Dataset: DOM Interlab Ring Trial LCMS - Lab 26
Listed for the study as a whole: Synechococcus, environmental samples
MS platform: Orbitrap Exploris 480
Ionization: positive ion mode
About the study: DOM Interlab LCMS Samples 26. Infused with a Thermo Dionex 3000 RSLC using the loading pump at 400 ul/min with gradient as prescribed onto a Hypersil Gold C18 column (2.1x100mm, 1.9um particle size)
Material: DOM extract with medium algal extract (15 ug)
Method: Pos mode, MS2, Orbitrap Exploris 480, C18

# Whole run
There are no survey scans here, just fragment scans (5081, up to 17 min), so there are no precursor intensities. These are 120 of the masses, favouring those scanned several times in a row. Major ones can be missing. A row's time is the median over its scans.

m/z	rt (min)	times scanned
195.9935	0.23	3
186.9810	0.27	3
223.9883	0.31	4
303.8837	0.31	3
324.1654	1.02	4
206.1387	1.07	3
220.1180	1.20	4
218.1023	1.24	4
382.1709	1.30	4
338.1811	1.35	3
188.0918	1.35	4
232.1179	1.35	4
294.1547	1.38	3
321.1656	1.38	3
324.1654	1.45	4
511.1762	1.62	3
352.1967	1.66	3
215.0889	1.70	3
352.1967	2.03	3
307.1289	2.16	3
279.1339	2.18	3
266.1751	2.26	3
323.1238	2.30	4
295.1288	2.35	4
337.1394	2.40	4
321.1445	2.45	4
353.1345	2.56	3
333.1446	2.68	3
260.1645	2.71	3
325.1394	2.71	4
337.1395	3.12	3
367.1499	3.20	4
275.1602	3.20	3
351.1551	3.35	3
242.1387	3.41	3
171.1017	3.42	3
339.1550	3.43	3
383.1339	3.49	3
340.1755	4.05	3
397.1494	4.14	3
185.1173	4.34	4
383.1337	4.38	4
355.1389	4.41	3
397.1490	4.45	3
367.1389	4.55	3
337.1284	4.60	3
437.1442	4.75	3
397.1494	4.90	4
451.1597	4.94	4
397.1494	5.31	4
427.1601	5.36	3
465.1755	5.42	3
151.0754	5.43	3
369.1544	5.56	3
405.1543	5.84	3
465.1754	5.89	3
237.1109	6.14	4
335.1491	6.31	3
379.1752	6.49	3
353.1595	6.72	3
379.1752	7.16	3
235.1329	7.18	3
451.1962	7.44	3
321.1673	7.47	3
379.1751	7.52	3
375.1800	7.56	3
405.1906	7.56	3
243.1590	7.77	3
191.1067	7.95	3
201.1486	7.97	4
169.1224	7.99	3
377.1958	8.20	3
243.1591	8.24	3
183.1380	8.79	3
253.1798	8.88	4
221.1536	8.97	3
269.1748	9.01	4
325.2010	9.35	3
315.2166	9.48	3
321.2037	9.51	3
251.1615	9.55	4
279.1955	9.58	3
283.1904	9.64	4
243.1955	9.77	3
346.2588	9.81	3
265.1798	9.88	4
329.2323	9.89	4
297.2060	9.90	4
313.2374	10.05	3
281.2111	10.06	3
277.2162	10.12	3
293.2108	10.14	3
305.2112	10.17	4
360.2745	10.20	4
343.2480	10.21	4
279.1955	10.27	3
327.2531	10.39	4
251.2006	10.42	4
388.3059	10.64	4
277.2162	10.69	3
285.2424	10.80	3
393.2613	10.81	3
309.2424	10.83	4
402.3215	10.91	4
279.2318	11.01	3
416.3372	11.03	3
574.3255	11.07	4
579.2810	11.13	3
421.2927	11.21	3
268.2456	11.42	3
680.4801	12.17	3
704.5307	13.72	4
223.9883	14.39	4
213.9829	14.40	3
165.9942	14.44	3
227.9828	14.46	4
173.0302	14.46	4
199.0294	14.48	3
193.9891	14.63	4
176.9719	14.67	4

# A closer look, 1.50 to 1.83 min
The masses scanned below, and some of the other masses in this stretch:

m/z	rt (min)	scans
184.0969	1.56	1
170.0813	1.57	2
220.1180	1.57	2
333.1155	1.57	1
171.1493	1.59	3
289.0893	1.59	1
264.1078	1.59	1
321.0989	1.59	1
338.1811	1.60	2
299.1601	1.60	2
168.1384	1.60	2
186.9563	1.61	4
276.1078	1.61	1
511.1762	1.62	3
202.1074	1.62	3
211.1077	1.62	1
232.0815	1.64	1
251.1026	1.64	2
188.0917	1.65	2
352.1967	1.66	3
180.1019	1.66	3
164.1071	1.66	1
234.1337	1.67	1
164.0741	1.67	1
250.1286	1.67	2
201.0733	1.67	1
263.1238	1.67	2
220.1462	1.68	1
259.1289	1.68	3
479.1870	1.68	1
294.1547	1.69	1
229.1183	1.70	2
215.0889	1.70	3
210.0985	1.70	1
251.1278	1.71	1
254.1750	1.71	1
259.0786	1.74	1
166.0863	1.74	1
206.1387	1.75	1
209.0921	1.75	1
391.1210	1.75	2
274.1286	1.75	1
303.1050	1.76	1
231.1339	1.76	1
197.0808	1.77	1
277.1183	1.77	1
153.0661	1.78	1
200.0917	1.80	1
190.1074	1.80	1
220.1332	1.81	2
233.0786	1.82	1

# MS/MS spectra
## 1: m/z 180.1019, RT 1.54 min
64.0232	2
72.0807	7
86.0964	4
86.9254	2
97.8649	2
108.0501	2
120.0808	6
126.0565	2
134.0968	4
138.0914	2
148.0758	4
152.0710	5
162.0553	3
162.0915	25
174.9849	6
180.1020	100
Likely formula C10H13NO2 ([M+H]+, ion C10H14NO2+).
Ranked candidates for C10H13NO2 [M+H]+:
- fusaric acid, CCCCc1ccc(C(=O)O)nc1 (0.07)
- CC(O)=C1CC(=O)C2=C1CCCN2 (0.06)
- not listed (0.87)
Peak assignments:
- 72.0807 C4H10N+
- 120.0808 C8H10N+ (C2H4O2 lost)
- 134.0968 C9H12N+ (CH2O2 lost)
- 138.0914 C8H12NO+ (C2H2O lost)
- 148.0758 C9H10NO+ (CH4O lost)
- 152.0710 C8H10NO2+ (C2H4 lost)
- 162.0915 C10H12NO+ (H2O lost)
- 180.1020 precursor

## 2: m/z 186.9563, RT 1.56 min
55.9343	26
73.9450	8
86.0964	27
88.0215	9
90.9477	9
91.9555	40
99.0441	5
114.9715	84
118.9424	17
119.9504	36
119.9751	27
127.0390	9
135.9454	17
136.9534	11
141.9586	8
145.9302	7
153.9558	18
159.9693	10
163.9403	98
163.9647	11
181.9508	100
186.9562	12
Reads as inorganic or metal-containing ion.

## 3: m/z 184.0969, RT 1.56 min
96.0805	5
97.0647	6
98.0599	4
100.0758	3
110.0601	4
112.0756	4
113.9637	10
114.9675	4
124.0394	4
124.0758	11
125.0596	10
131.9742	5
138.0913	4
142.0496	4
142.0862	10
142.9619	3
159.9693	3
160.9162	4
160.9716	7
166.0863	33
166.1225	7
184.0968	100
Ion formula C9H14NO3+; adduct and structure open.
Peak assignments:
- 96.0805 C6H10N+ (C3H4O3 lost)
- 97.0647 C6H9O+ (C3H5NO2 lost)
- 98.0599 C5H8NO+ (C4H6O2 lost)
- 100.0758 C5H10NO+ (C4H4O2 lost)
- 110.0601 C6H8NO+ (C3H6O2 lost)
- 112.0756 C6H10NO+ (C3H4O2 lost)
- 124.0394 C6H6NO2+ (C3H8O lost)
- 124.0758 C7H10NO+ (C2H4O2 lost)
- 125.0596 C7H9O2+ (C2H5NO lost)
- 138.0913 C8H12NO+ (CH2O2 lost)
- 142.0496 C6H8NO3+ (C3H6 lost)
- 142.0862 C7H12NO2+ (C2H2O lost)
- 166.0863 C9H12NO2+ (H2O lost)
- 184.0968 precursor

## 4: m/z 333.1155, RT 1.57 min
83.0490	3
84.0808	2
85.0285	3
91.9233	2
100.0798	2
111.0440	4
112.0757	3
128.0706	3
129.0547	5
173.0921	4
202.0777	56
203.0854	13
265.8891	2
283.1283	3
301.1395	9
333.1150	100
By mass alone: 173.0921 C7H13N2O3+, 129.0547 C6H9O3+, 128.0706 C6H10NO2+, 112.0757 C6H10NO+, 111.0440 C6H7O2+, 83.0490 C5H7O+. Candidate ion formulas, none certain: C18H21O4S+, score 0.47.

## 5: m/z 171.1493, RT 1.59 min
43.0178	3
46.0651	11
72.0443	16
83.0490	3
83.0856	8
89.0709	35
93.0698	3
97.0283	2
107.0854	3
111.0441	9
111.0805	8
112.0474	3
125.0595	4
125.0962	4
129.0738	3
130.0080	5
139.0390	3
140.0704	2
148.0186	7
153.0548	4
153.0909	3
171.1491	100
Likely formula C9H18N2O ([M+H]+, ion C9H19N2O+).
Ranked candidates for C9H18N2O [M+H]+:
- 3-Cyclohexyl-1,1-dimethylurea, CN(C)C(=O)NC1CCCCC1 (0.43)
- not listed (0.57)
Peak assignments:
- 43.0178 C2H3O+
- 46.0651 C2H8N+
- 72.0443 C3H6NO+ (C6H13N lost)
- 83.0490 C5H7O+ (C4H12N2 lost)
- 83.0856 C6H11+ (C3H8N2O lost)
- 89.0709 C3H9N2O+ (C6H10 lost)
- 93.0698 C7H9+
- 107.0854 C8H11+
- 111.0805 C7H11O+ (C2H8N2 lost)
- 125.0962 C8H13O+ (CH6N2 lost)
- 171.1491 precursor

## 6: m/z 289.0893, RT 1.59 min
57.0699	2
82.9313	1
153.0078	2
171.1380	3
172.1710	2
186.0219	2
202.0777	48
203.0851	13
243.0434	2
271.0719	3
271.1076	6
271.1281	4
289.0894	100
Candidate ion formulas, none certain: C16H17O3S+, score 0.84.

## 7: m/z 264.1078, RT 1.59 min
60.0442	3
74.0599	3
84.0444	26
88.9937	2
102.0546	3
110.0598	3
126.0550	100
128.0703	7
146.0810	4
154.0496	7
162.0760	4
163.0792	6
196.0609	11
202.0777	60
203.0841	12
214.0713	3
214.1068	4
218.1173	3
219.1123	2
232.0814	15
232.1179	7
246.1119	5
Precursor loses CH4O to 232.0814, C6H12O6 to 84.0444. By mass alone: 128.0703 C6H10NO2+, 126.0550 C6H8NO2+, 84.0444 C4H6NO+. Possible markers: 84.0444 (glutamate or glutamine fragment).

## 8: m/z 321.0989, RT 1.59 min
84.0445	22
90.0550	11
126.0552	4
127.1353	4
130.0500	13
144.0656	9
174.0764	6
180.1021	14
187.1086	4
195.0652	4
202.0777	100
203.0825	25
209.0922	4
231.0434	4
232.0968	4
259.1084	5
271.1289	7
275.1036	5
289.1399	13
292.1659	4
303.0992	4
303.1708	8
By mass alone: 130.0500 C5H8NO3+, 90.0550 C3H8NO2+, 84.0445 C4H6NO+. Possible markers: 84.0445 (glutamate or glutamine fragment). Candidate ion formulas, none certain: C14H14FN4O4+, score 0.09.

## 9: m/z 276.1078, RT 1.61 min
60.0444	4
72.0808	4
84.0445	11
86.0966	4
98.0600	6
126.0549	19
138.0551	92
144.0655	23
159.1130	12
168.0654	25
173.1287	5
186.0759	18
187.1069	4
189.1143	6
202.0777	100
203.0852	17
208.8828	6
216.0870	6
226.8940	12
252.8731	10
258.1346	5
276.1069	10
Ion formula C11H18NO7+; adduct and structure open. Class: Organooxygen compounds.
Peak assignments:
- 84.0445 C4H6NO+
- 86.0966 C5H12N+
- 98.0600 C5H8NO+
- 126.0549 C6H8NO2+
- 138.0551 C7H8NO2+
- 144.0655 C6H10NO3+
- 168.0654 C8H10NO3+
- 186.0759 C8H12NO4+ (C3H6O3 lost)
- 216.0870 C9H14NO5+ (C2H4O2 lost)
- 276.1069 precursor

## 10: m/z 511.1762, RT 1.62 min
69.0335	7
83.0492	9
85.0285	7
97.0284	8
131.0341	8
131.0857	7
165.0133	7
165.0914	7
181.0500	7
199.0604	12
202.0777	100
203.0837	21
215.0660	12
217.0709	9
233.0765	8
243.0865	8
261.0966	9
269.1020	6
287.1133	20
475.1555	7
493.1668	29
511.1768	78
By mass alone: 165.0914 C10H13O2+, 131.0857 C10H11+, 131.0341 C5H7O4+, 97.0284 C5H5O2+, 85.0285 C4H5O2+, 83.0492 C5H7O+, 69.0335 C4H5O+. Candidate ion formulas, none certain: C21H36O10PS+, score 0.12.

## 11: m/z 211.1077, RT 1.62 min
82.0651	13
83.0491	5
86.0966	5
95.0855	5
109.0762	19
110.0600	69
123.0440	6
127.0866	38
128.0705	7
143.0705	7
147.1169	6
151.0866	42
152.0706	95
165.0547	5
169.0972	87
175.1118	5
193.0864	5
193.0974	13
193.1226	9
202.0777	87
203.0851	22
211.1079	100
Ion formula C10H15N2O3+; adduct and structure open.
Peak assignments:
- 82.0651 C5H8N+
- 83.0491 C5H7O+
- 86.0966 C5H12N+
- 95.0855 C7H11+
- 109.0762 C6H9N2+
- 110.0600 C6H8NO+
- 123.0440 C7H7O2+ (C3H8N2O lost)
- 127.0866 C6H11N2O+ (C4H4O2 lost)
- 128.0705 C6H10NO2+ (C4H5NO lost)
- 143.0705 C7H11O3+ (C3H4N2 lost)
- 151.0866 C8H11N2O+ (C2H4O2 lost)
- 152.0706 C8H10NO2+ (C2H5NO lost)
- 165.0547 C9H9O3+ (CH6N2 lost)
- 169.0972 C8H13N2O2+ (C2H2O lost)
- 193.0974 C10H13N2O2+ (H2O lost)
- 211.1079 precursor

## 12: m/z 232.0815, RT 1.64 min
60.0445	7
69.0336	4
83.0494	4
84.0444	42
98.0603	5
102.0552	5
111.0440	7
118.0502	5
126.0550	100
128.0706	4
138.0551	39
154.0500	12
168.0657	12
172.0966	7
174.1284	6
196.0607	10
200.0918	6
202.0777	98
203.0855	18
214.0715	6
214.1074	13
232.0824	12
Ion formula C9H14NO6+; adduct and structure open.
Peak assignments:
- 60.0445 C2H6NO+
- 69.0336 C4H5O+
- 83.0494 C5H7O+
- 84.0444 C4H6NO+
- 98.0603 C5H8NO+
- 102.0552 C4H8NO2+
- 111.0440 C6H7O2+
- 118.0502 C4H8NO3+
- 126.0550 C6H8NO2+
- 128.0706 C6H10NO2+
- 138.0551 C7H8NO2+ (C2H6O4 lost)
- 154.0500 C7H8NO3+ (C2H6O3 lost)
- 168.0657 C8H10NO3+ (CH2O2 + H2O lost)
- 196.0607 C9H10NO4+ (2 H2O lost)
- 214.0715 C9H12NO5+ (H2O lost)
- 232.0824 precursor

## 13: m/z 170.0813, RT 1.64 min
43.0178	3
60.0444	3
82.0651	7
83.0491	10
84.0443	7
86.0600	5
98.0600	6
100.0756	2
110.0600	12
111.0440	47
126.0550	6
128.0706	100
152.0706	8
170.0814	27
Ion formula C8H12NO3+; adduct and structure open. Possibly formed in the source.
Peak assignments:
- 82.0651 C5H8N+ (C3H4O3 lost)
- 83.0491 C5H7O+ (C3H5NO2 lost)
- 84.0443 C4H6NO+ (C4H6O2 lost)
- 86.0600 C4H8NO+ (C4H4O2 lost)
- 98.0600 C5H8NO+ (C3H4O2 lost)
- 110.0600 C6H8NO+ (C2H4O2 lost)
- 111.0440 C6H7O2+ (C2H5NO lost)
- 126.0550 C6H8NO2+ (C2H4O lost)
- 128.0706 C6H10NO2+ (C2H2O lost)
- 152.0706 C8H10NO2+ (H2O lost)
- 170.0814 precursor

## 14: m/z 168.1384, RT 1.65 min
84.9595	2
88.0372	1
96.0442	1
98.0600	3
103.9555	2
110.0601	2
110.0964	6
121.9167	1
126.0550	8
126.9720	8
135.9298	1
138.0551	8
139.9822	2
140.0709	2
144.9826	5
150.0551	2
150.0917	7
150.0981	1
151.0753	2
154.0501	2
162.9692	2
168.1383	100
Tentative composition C10H18NO+. A better scan would help confirm this.

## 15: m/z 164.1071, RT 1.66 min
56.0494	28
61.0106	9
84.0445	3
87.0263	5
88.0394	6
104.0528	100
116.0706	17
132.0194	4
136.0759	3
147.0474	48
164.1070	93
Likely formula C10H13NO ([M+H]+, ion C10H14NO+). Some main peaks are unassigned, so the spectrum may be mixed.

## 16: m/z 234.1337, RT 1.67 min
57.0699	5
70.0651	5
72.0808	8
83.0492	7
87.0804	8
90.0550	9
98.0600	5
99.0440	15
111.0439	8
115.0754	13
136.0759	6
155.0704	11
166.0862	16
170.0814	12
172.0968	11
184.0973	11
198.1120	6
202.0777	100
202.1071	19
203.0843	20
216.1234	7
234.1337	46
Tentative composition C10H20NO5+.

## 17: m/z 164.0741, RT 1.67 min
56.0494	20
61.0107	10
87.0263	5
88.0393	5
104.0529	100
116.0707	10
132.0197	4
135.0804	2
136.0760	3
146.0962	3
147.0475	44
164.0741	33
Ion formula C6H14NO2S+; adduct and structure open. Class: Carboxylic acids and derivatives.
Peak assignments:
- 56.0494 C3H6N+
- 61.0107 C2H5S+
- 87.0263 C4H7S+ (C2H7NO2 lost)
- 88.0393 C3H6NO2+ (C3H8S lost)
- 104.0529 C4H10NS+ (C2H4O2 lost)
- 116.0707 C5H10NO2+ (CH4S lost)
- 147.0475 C6H11O2S+ (NH3 lost)
- 164.0741 precursor

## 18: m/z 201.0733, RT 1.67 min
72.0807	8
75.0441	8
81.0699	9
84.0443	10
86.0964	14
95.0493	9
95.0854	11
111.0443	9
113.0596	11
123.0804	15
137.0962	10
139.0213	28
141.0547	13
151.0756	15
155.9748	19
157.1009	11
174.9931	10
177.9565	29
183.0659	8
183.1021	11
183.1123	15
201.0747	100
By mass alone: 84.0443 C4H6NO+, 75.0441 C3H7O2+. Possible markers: 84.0443 (glutamate or glutamine fragment).

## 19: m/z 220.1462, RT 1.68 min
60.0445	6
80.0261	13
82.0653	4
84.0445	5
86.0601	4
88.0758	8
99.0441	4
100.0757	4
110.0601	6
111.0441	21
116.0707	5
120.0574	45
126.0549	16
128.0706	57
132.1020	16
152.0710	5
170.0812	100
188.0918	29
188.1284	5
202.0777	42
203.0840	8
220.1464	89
Tentative composition C11H23ClNO+. A better scan would help confirm this.

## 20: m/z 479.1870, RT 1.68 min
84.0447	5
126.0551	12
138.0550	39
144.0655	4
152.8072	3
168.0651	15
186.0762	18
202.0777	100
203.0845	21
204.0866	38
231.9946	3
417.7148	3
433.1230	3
Tentative composition C19H31N2O12+. This spectrum alone may not be enough to confirm it.
Peak assignments:
- 84.0447 C4H6NO+
- 126.0551 C6H8NO2+
- 138.0550 C7H8NO2+
- 144.0655 C6H10NO3+
- 168.0651 C8H10NO3+
- 186.0762 C8H12NO4+
- 204.0866 C8H14NO5+

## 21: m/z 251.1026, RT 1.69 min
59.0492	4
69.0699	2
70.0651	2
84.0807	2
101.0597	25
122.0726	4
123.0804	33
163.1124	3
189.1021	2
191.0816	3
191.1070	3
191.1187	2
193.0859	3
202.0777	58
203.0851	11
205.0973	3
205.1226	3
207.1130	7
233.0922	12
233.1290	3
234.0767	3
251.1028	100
Tentative composition C12H15N2O4+. This spectrum alone may not be enough to confirm it.
Peak assignments:
- 59.0492 C3H7O+
- 84.0807 C5H10N+
- 101.0597 C5H9O2+
- 123.0804 C8H11O+
- 163.1124 C11H15O+ (CN2O3 lost)
- 189.1021 C11H13N2O+ (CH2O3 lost)
- 191.0816 C10H11N2O2+ (C2H4O2 lost)
- 193.0859 C11H13O3+ (CH2N2O lost)
- 205.0973 C11H13N2O2+ (CH2O2 lost)
- 207.1130 C11H15N2O2+ (CO2 lost)
- 233.0922 C12H13N2O3+ (H2O lost)
- 234.0767 C12H12NO4+ (NH3 lost)
- 251.1028 precursor

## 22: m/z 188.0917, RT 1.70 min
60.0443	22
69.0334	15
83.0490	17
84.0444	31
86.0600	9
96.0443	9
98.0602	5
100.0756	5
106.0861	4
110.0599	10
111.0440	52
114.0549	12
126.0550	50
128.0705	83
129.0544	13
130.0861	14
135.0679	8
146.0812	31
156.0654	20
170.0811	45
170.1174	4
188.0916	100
Ion formula C8H14NO4+; adduct and structure open. Class: Organooxygen compounds.
Peak assignments:
- 60.0443 C2H6NO+
- 69.0334 C4H5O+
- 83.0490 C5H7O+
- 84.0444 C4H6NO+
- 86.0600 C4H8NO+
- 96.0443 C5H6NO+ (C3H8O3 lost)
- 98.0602 C5H8NO+ (C3H6O3 lost)
- 100.0756 C5H10NO+ (C3H4O3 lost)
- 106.0861 C4H12NO2+ (C4H2O2 lost)
- 110.0599 C6H8NO+ (C2H6O3 lost)
- 111.0440 C6H7O2+ (C2H7NO2 lost)
- 114.0549 C5H8NO2+ (C3H6O2 lost)
- 126.0550 C6H8NO2+ (C2H6O2 lost)
- 128.0705 C6H10NO2+ (C2H4O2 lost)
- 129.0544 C6H9O3+ (C2H5NO lost)
- 130.0861 C6H12NO2+ (C2H2O2 lost)
- 146.0812 C6H12NO3+ (C2H2O lost)
- 156.0654 C7H10NO3+ (CH4O lost)
- 170.0811 C8H12NO3+ (H2O lost)
- 188.0916 precursor

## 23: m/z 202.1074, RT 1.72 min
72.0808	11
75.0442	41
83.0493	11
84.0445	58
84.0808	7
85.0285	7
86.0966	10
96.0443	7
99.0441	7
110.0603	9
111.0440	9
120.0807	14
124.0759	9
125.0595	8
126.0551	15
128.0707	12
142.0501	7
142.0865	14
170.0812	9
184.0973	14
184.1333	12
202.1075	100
Ion formula C9H16NO4+; adduct and structure open.
Peak assignments:
- 72.0808 C4H10N+
- 75.0442 C3H7O2+
- 83.0493 C5H7O+
- 84.0445 C4H6NO+
- 84.0808 C5H10N+
- 85.0285 C4H5O2+
- 86.0966 C5H12N+
- 96.0443 C5H6NO+
- 99.0441 C5H7O2+
- 110.0603 C6H8NO+ (C3H8O3 lost)
- 111.0440 C6H7O2+ (C3H9NO2 lost)
- 120.0807 C8H10N+
- 124.0759 C7H10NO+ (C2H6O3 lost)
- 125.0595 C7H9O2+ (C2H7NO2 lost)
- 126.0551 C6H8NO2+ (C3H8O2 lost)
- 128.0707 C6H10NO2+ (C3H6O2 lost)
- 142.0501 C6H8NO3+ (C3H8O lost)
- 142.0865 C7H12NO2+ (C2H4O2 lost)
- 170.0812 C8H12NO3+ (CH4O lost)
- 184.0973 C9H14NO3+ (H2O lost)
- 202.1075 precursor

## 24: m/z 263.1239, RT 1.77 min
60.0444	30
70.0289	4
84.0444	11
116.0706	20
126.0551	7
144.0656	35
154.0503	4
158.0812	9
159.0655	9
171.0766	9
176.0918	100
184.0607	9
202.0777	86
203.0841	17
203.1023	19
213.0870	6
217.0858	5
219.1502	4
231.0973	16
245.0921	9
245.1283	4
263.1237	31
Likely formula C10H18N2O6 ([M+H]+, ion C10H19N2O6+). Class: Carboxylic acids and derivatives.
Ranked candidates for C10H18N2O6 [M+H]+:
- COC(=O)CCC(NC(=O)C(N)CO)C(=O)OC (in silico) (0.16)
- not listed (0.84)
Peak assignments:
- 60.0444 C2H6NO+
- 70.0289 C3H4NO+
- 84.0444 C4H6NO+
- 116.0706 C5H10NO2+
- 126.0551 C6H8NO2+
- 144.0656 C6H10NO3+
- 154.0503 C7H8NO3+
- 158.0812 C7H12NO3+
- 159.0655 C7H11O4+
- 171.0766 C7H11N2O3+ (C3H8O3 lost)
- 176.0918 C7H14NO4+ (C3H5NO2 lost)
- 184.0607 C8H10NO4+
- 203.1023 C8H15N2O4+ (C2H4O2 lost)
- 213.0870 C9H13N2O4+
- 231.0973 C9H15N2O5+ (CH4O lost)
- 263.1237 precursor

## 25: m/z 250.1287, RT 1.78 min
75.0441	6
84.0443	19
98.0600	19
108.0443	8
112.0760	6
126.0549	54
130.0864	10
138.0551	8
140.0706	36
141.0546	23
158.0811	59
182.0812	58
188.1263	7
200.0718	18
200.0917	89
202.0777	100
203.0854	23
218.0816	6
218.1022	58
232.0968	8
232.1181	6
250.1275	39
Likely formula C10H19NO6 ([M+H]+, ion C10H20NO6+).
Ranked candidates for C10H19NO6 [M+H]+:
- COCC1OC(OC)C(NC(C)=O)C(O)C1O (0.08)
- COC1OC(CO)C(OC)C(O)C1NC(C)=O (0.07)
- not listed (0.85)
Peak assignments:
- 75.0441 C3H7O2+
- 84.0443 C4H6NO+
- 98.0600 C5H8NO+
- 108.0443 C6H6NO+
- 112.0760 C6H10NO+
- 126.0549 C6H8NO2+
- 130.0864 C6H12NO2+
- 138.0551 C7H8NO2+
- 140.0706 C7H10NO2+
- 141.0546 C7H9O3+
- 158.0811 C7H12NO3+ (C3H8O3 lost)
- 182.0812 C9H12NO3+
- 200.0917 C9H14NO4+
- 218.1022 C9H16NO5+ (CH4O lost)
- 232.1181 C10H18NO5+ (H2O lost)
- 250.1275 precursor

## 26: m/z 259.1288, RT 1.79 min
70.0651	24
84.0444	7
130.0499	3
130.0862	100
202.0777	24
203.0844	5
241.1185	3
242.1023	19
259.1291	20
Likely formula C11H18N2O5 ([M+H]+, ion C11H19N2O5+). Class: Carboxylic acids and derivatives.
Ranked candidates for C11H18N2O5 [M+H]+:
- COC(=O)C1CCCN1C(=O)CCC(N)C(=O)O (in silico) (0.14)
- not listed (0.86)
Peak assignments:
- 70.0651 C4H8N+
- 84.0444 C4H6NO+
- 130.0862 C6H12NO2+
- 242.1023 C11H16NO5+ (NH3 lost)
- 259.1291 precursor

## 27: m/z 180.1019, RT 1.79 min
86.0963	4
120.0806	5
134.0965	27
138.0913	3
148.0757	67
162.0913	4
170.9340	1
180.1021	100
Likely formula C10H13NO2 ([M+H]+, ion C10H14NO2+).
Ranked candidates for C10H13NO2 [M+H]+:
- Methyl 2-(dimethylamino)benzoate, COC(=O)c1ccccc1N(C)C (0.20)
- not listed (0.80)
Peak assignments:
- 120.0806 C8H10N+ (C2H4O2 lost)
- 134.0965 C9H12N+ (CH2O2 lost)
- 138.0913 C8H12NO+ (C2H2O lost)
- 148.0757 C9H10NO+ (CH4O lost)
- 162.0913 C10H12NO+ (H2O lost)
- 180.1021 precursor

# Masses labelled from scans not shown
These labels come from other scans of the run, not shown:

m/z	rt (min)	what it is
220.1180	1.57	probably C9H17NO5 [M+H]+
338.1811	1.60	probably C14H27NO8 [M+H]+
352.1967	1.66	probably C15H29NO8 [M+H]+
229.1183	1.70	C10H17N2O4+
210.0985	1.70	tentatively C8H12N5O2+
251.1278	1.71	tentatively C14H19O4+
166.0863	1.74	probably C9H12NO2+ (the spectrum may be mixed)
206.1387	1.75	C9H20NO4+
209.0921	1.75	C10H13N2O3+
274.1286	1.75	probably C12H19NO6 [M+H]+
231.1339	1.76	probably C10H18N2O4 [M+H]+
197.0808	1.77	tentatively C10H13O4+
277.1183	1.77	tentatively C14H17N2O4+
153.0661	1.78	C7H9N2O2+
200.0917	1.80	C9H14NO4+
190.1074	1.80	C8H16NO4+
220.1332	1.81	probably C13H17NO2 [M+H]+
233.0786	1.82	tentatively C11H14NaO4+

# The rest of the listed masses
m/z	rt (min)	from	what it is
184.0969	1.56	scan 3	C9H14NO3+
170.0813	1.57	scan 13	C8H12NO3+
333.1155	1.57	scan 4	unlabelled
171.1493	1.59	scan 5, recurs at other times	probably C9H18N2O [M+H]+ (perhaps background, or a peak's tail)
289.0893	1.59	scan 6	unlabelled
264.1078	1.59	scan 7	unlabelled
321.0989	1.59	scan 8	unlabelled
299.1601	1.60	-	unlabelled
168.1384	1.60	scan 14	tentatively C10H18NO+
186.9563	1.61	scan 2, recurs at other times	probably an inorganic or metal-containing ion (perhaps background, or a peak's tail)
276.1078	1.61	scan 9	C11H18NO7+
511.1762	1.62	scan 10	unlabelled
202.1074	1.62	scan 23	C9H16NO4+
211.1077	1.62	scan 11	C10H15N2O3+
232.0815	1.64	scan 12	C9H14NO6+
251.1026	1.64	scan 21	tentatively C12H15N2O4+
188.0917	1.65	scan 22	C8H14NO4+
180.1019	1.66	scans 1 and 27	probably C10H13NO2 [M+H]+
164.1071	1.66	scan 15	probably C10H13NO [M+H]+ (the spectrum may be mixed)
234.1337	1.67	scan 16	tentatively C10H20NO5+
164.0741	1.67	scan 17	C6H14NO2S+
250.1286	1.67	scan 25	probably C10H19NO6 [M+H]+
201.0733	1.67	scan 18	unlabelled
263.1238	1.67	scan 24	probably C10H18N2O6 [M+H]+
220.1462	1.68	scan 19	tentatively C11H23ClNO+
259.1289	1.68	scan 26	probably C11H18N2O5 [M+H]+
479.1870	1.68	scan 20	tentatively C19H31N2O12+
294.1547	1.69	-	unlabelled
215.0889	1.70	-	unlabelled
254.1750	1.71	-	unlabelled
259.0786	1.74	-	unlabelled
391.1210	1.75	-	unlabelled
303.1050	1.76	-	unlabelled